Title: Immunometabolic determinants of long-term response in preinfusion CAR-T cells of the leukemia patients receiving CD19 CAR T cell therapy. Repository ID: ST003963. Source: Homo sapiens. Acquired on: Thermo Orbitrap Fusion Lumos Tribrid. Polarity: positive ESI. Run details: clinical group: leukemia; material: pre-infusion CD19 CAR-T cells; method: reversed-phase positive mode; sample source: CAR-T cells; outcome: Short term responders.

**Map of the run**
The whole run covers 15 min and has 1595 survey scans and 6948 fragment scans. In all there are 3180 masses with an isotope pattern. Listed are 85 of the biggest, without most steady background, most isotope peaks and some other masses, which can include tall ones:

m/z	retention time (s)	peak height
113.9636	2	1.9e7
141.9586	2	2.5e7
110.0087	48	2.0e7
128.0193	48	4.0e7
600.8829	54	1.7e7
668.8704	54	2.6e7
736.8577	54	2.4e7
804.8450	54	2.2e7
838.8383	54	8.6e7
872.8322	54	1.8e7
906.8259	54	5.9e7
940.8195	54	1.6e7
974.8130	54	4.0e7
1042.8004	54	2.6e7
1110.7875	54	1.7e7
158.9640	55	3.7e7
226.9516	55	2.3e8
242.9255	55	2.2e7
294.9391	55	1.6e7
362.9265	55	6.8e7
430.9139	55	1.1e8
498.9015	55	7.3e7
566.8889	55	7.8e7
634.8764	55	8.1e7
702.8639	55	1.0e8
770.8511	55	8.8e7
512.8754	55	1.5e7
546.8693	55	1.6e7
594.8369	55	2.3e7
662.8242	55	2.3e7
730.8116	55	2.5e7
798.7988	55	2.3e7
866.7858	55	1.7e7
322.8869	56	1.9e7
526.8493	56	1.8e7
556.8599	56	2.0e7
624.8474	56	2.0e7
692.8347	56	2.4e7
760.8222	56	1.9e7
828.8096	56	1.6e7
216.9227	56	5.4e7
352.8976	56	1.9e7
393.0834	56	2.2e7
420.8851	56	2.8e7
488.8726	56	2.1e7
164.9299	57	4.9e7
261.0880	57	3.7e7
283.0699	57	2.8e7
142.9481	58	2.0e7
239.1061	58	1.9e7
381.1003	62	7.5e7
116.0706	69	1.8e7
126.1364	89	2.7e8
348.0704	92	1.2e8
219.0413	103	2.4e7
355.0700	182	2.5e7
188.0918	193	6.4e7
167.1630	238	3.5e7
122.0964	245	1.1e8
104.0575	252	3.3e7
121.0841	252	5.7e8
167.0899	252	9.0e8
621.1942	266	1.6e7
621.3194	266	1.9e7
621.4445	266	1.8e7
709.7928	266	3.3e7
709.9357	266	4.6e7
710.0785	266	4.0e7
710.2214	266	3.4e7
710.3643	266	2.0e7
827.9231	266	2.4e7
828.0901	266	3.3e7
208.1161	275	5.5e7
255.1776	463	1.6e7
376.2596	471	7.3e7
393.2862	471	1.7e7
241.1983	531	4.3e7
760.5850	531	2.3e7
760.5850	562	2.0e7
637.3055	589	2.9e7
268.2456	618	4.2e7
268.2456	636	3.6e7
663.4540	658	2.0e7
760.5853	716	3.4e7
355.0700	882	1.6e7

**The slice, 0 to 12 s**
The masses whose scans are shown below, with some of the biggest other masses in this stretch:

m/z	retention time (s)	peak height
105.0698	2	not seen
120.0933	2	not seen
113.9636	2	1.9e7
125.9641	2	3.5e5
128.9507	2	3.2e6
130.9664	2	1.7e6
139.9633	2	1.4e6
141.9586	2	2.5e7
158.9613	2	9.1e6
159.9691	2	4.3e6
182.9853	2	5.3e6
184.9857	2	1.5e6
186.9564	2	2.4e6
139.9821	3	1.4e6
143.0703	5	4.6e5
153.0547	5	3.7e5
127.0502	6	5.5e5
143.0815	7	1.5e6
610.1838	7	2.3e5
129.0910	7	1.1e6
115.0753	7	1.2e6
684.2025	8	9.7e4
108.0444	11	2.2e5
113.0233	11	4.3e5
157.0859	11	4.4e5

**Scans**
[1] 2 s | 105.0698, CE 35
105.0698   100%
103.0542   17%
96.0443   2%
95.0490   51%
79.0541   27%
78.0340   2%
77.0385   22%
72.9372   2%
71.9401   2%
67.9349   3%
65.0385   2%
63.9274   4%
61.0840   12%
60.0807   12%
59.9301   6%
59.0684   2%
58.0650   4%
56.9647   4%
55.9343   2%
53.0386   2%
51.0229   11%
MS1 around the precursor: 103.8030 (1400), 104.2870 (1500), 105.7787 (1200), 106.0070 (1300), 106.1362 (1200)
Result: Ion formula C8H9+; adduct and structure open.

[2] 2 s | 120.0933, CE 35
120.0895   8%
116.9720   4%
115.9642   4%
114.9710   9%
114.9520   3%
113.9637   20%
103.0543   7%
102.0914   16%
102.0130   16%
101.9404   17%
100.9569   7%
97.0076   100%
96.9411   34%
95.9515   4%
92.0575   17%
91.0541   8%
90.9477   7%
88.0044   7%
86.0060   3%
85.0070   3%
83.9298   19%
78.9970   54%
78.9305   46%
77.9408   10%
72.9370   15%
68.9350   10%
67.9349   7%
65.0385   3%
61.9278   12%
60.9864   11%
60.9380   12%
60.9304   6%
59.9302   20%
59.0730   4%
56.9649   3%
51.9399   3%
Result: By mass alone: 91.0541 C7H7+.

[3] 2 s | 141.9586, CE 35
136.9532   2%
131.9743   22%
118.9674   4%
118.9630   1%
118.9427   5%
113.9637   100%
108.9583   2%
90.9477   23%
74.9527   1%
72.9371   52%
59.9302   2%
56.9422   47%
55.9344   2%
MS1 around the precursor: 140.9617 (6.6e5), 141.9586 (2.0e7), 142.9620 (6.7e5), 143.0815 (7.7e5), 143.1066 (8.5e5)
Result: Likely inorganic or metal-containing ion.

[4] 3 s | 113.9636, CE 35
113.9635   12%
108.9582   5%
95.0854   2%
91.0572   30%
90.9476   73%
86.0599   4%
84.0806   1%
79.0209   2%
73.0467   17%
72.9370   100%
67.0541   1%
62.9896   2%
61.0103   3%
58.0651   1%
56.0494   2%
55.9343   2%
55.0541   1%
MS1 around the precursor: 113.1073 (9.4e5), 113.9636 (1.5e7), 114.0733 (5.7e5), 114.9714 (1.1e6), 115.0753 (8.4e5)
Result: Reads as iron adduct ion (FeC2H4NO+).

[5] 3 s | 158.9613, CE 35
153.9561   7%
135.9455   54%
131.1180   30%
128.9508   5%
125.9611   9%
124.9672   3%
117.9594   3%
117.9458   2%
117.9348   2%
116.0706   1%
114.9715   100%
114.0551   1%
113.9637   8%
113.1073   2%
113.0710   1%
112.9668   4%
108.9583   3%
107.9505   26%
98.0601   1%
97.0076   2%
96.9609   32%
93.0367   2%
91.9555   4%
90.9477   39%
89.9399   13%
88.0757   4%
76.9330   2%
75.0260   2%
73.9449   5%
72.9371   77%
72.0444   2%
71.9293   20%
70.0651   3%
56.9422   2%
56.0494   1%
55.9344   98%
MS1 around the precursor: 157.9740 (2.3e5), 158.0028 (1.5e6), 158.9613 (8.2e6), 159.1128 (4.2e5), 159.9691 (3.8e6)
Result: Likely salt cluster ion.

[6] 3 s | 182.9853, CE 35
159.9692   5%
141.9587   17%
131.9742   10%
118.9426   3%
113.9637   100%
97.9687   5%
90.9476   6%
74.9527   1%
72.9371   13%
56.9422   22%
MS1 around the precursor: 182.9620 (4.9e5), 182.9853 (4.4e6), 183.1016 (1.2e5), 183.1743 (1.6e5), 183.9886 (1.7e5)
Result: Likely inorganic or metal-containing ion.

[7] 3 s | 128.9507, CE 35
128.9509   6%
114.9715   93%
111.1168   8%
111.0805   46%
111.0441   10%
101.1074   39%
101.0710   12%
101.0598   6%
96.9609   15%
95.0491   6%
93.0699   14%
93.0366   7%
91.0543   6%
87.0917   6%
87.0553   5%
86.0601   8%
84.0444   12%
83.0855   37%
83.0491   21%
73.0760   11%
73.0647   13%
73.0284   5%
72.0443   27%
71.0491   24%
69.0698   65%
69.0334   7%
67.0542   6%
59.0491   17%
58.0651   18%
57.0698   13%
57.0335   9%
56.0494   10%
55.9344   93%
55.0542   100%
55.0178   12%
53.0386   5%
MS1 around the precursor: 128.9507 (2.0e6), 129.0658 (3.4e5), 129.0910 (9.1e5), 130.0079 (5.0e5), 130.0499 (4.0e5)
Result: Tentative composition C2H3Cl2O2+. The call may need more than this one scan. Some main peaks are unassigned, so the spectrum may be mixed. The spectrum may be mixed.

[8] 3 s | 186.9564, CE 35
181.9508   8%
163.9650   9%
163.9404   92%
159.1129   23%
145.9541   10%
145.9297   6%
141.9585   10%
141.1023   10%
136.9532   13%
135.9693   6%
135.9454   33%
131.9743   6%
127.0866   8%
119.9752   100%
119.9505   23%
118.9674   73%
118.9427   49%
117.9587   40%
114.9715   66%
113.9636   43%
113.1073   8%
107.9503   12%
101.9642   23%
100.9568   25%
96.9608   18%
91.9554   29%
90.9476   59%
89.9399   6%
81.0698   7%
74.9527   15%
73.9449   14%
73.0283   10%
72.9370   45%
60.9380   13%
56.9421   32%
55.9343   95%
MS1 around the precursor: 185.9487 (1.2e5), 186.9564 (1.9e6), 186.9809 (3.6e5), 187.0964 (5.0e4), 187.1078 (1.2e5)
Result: Likely inorganic or metal-containing ion.

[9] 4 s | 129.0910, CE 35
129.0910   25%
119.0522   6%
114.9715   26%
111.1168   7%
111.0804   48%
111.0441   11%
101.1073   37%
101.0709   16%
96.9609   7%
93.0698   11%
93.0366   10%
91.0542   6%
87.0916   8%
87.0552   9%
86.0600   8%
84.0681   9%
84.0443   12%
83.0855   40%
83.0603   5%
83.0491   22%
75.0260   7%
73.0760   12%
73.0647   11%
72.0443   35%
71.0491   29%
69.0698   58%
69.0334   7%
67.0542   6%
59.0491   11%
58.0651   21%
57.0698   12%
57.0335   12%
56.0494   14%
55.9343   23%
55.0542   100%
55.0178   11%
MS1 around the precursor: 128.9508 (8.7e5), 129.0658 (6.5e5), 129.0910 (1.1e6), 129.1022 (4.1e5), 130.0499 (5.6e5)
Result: Ion formula C7H13O2+; adduct and structure open. A better scan would help confirm this. The spectrum may be mixed.
Ranked candidates for C7H12O2 [M+H]+:
  5-propyloxolan-2-one, CCCC1CCC(=O)O1 (12%)
  CC1CCC(=O)OC1C (7%)
  5-ethyl-3-methyloxolan-2-one, CCC1CC(C)C(=O)O1 (4%)
  none of these (77%)
Peak formulas, by exact mass:
  55.0178 C3H3O+ (loss of C4H10O)
  55.0542 C4H7+ (loss of C3H6O2)
  57.0335 C3H5O+ (loss of C4H8O)
  57.0698 C4H9+ (loss of C3H4O2)
  59.0491 C3H7O+ (loss of C4H6O)
  67.0542 C5H7+ (loss of C2H6O2)
  69.0334 C4H5O+ (loss of C3H8O)
  69.0698 C5H9+ (loss of C2H4O2)
  71.0491 C4H7O+ (loss of C3H6O)
  73.0647 C4H9O+ (loss of C3H4O)
  83.0491 C5H7O+ (loss of C2H6O)
  83.0855 C6H11+ (loss of CH2O2)
  93.0698 C7H9+ (loss of 2 H2O)
  111.0804 C7H11O+ (loss of H2O)
  129.0910 precursor

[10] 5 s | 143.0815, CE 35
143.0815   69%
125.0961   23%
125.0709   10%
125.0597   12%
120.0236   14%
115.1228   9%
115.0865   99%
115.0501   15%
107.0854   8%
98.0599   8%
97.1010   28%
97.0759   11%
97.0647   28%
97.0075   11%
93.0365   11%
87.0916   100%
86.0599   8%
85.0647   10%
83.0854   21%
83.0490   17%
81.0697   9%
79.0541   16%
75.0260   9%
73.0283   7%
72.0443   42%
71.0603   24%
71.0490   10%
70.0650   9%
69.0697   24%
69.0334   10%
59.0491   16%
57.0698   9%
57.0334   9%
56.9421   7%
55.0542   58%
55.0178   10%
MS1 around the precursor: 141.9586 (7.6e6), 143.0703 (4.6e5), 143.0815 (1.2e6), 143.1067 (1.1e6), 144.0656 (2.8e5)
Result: Ion formula C6H11N2O2+; adduct and structure open.
Ranked candidates for C6H10N2O2 [M+H]+:
  piperazine-1,4-dicarbaldehyde, O=CN1CCN(C=O)CC1 (30%)
  Cyclo(-Ala-Ala), CC1NC(=O)C(C)NC1=O (6%)
  3-methyl-2-oxopiperazine-1-carbaldehyde, CC1NCCN(C=O)C1=O (4%)
  2-oxo-2-piperazin-1-ylacetaldehyde, O=CC(=O)N1CCNCC1 (3%)
  1-ethylpiperazine-2,3-dione, CCN1CCNC(=O)C1=O (3%)
  none of these (54%)
Peak formulas, by exact mass:
  55.0178 C3H3O+ (loss of C3H8N2O)
  55.0542 C4H7+ (loss of C2H4N2O2)
  57.0334 C3H5O+ (loss of C3H6N2O)
  57.0698 C4H9+ (loss of C2H2N2O2)
  59.0491 C3H7O+ (loss of C3H4N2O)
  69.0334 C4H5O+ (loss of C2H6N2O)
  69.0697 C5H9+ (loss of CH2N2O2)
  70.0650 C4H8N+ (loss of C2H3NO2)
  71.0490 C4H7O+ (loss of C2H4N2O)
  71.0603 C3H7N2+ (loss of C3H4O2)
  72.0443 C3H6NO+ (loss of C3H5NO)
  73.0283 C3H5O2+ (loss of C3H6N2)
  83.0490 C5H7O+ (loss of CH4N2O)
  85.0647 C5H9O+ (loss of CH2N2O)
  86.0599 C4H8NO+ (loss of C2H3NO)
  87.0916 C4H11N2+ (loss of C2O2)
  97.0759 C5H9N2+ (loss of CH2O2)
  98.0599 C5H8NO+ (loss of CH3NO)
  115.0501 C4H7N2O2+ (loss of C2H4)
  115.0865 C5H11N2O+ (loss of CO)
  125.0709 C6H9N2O+ (loss of H2O)
  143.0815 precursor

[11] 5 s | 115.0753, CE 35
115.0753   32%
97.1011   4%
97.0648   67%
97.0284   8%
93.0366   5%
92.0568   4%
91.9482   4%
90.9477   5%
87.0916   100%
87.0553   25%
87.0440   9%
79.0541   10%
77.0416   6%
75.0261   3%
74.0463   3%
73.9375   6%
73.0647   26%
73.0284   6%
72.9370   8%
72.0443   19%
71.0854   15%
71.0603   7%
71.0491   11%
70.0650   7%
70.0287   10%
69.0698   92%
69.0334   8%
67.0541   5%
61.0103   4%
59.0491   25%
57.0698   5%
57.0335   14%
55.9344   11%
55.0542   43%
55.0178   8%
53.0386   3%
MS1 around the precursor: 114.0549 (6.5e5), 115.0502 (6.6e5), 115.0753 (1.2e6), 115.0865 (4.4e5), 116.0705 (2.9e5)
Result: Likely formula C6H10O2 ([M+H]+, ion C6H11O2+). The spectrum may be mixed.
Ranked candidates for C6H10O2 [M+H]+:
  3-hexenoic acid, CCC=CCC(=O)O (10%)
  4-methyl-4-pentenoic acid, C=C(C)CCC(=O)O (8%)
  5-Hexanolide, CC1CCCC(=O)O1 (4%)
  4-ethyl-4-methyloxetan-2-one, CCC1(C)CC(=O)O1 (3%)
  none of these (75%)
Peak formulas, by exact mass:
  55.0178 C3H3O+ (loss of C3H8O)
  55.0542 C4H7+ (loss of C2H4O2)
  57.0335 C3H5O+ (loss of C3H6O)
  57.0698 C4H9+ (loss of C2H2O2)
  59.0491 C3H7O+ (loss of C3H4O)
  67.0541 C5H7+ (loss of CH4O2)
  69.0334 C4H5O+ (loss of C2H6O)
  69.0698 C5H9+ (loss of CH2O2)
  71.0491 C4H7O+ (loss of C2H4O)
  71.0854 C5H11+ (loss of CO2)
  73.0284 C3H5O2+ (loss of C3H6)
  73.0647 C4H9O+ (loss of C2H2O)
  79.0541 C6H7+ (loss of 2 H2O)
  87.0440 C4H7O2+ (loss of C2H4)
  97.0648 C6H9O+ (loss of H2O)
  115.0753 precursor

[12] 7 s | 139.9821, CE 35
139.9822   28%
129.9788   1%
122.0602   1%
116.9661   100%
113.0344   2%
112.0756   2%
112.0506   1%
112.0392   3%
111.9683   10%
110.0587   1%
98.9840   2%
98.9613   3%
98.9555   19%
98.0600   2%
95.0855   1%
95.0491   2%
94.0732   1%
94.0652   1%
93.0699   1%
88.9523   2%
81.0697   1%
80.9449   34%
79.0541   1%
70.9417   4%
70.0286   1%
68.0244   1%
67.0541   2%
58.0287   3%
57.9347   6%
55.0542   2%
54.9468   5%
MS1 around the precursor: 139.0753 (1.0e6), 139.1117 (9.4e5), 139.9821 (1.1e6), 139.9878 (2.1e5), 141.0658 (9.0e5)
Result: Likely inorganic or metal-containing ion. The spectrum may be mixed.

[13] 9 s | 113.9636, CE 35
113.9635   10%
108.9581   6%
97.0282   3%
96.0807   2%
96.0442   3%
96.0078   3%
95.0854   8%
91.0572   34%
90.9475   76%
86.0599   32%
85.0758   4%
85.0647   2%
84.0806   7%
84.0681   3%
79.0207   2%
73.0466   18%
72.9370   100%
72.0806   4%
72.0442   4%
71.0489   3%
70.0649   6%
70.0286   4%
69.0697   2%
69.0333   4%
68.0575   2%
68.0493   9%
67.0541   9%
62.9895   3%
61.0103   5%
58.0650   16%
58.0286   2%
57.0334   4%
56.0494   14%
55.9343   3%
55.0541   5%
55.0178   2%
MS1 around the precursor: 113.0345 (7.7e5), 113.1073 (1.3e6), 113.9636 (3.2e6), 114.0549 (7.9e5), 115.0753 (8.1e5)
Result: Reads as iron adduct ion (FeC2H4NO+). A better scan would help confirm this.

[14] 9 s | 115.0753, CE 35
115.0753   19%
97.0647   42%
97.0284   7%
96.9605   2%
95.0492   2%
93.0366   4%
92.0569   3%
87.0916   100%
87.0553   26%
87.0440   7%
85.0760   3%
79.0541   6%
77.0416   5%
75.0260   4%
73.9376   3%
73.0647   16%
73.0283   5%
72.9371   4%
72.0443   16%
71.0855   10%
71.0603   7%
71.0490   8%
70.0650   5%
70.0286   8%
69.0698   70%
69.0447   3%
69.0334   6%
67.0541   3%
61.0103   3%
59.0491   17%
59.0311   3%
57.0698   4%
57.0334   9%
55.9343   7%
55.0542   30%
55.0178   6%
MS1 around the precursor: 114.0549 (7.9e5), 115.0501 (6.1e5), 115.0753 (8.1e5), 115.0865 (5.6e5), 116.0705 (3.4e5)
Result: Likely formula C6H10O2 ([M+H]+, ion C6H11O2+). The spectrum may be mixed.
Ranked candidates for C6H10O2 [M+H]+:
  3-hexenoic acid, CCC=CCC(=O)O (10%)
  4-methyl-4-pentenoic acid, C=C(C)CCC(=O)O (8%)
  5-Hexanolide, CC1CCCC(=O)O1 (4%)
  4-ethyl-4-methyloxetan-2-one, CCC1(C)CC(=O)O1 (3%)
  none of these (75%)
Peak formulas, by exact mass:
  55.0178 C3H3O+ (loss of C3H8O)
  55.0542 C4H7+ (loss of C2H4O2)
  57.0334 C3H5O+ (loss of C3H6O)
  59.0491 C3H7O+ (loss of C3H4O)
  69.0334 C4H5O+ (loss of C2H6O)
  69.0698 C5H9+ (loss of CH2O2)
  71.0490 C4H7O+ (loss of C2H4O)
  71.0855 C5H11+ (loss of CO2)
  73.0283 C3H5O2+ (loss of C3H6)
  73.0647 C4H9O+ (loss of C2H2O)
  79.0541 C6H7+ (loss of 2 H2O)
  87.0440 C4H7O2+ (loss of C2H4)
  97.0647 C6H9O+ (loss of H2O)
  115.0753 precursor

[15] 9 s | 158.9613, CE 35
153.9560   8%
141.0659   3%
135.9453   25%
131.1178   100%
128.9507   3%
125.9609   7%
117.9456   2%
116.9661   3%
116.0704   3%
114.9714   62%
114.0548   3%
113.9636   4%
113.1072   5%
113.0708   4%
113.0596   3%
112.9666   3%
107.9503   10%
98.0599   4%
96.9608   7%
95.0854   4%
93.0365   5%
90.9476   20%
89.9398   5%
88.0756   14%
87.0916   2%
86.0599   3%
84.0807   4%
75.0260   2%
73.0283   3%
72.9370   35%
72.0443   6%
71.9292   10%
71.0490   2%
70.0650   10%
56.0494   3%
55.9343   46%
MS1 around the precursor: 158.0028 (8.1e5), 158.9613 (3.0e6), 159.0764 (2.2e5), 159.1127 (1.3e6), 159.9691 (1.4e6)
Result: Likely salt cluster ion.

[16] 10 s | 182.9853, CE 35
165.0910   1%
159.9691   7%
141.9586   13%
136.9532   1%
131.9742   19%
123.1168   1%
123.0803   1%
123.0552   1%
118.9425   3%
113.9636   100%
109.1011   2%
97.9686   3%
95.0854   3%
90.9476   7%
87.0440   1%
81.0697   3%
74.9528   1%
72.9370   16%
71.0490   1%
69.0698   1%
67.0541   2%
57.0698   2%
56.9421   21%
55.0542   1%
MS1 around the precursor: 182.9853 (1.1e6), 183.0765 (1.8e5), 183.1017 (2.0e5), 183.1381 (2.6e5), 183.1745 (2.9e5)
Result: Likely inorganic or metal-containing ion. The spectrum may be mixed.

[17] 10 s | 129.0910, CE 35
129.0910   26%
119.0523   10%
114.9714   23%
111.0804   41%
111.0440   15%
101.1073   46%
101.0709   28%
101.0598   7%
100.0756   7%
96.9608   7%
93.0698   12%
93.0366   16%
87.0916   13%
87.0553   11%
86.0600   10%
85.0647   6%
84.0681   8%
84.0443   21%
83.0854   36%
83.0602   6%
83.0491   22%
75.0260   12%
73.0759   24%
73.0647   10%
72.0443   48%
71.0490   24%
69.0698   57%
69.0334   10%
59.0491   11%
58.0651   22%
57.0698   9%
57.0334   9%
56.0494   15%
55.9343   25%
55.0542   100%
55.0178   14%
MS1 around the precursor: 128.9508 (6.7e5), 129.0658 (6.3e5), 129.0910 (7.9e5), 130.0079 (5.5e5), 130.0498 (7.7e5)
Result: Likely formula C7H12O2 ([M+H]+, ion C7H13O2+). The spectrum may be mixed.

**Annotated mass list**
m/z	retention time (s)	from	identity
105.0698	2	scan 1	probably C8H9+ (not in the survey scan, so doubtful)
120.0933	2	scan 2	unlabelled
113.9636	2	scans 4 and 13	probably an iron adduct ion
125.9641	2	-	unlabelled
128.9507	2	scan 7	tentatively C2H3Cl2O2+ (the spectrum may be mixed)
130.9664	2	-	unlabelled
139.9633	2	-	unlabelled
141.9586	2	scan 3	probably an inorganic or metal-containing ion
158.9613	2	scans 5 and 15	probably a salt cluster ion
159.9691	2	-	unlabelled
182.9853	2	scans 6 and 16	probably an inorganic or metal-containing ion
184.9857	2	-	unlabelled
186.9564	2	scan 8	probably an inorganic or metal-containing ion
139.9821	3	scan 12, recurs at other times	probably an inorganic or metal-containing ion (perhaps background, or a peak's tail)
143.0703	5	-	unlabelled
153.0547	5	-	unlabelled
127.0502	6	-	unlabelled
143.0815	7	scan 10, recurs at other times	C6H11N2O2+ (perhaps background, or a peak's tail)
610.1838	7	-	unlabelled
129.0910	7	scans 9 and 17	probably C7H12O2 [M+H]+ (the spectrum may be mixed)
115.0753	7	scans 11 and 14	probably C6H10O2 [M+H]+ (the spectrum may be mixed)
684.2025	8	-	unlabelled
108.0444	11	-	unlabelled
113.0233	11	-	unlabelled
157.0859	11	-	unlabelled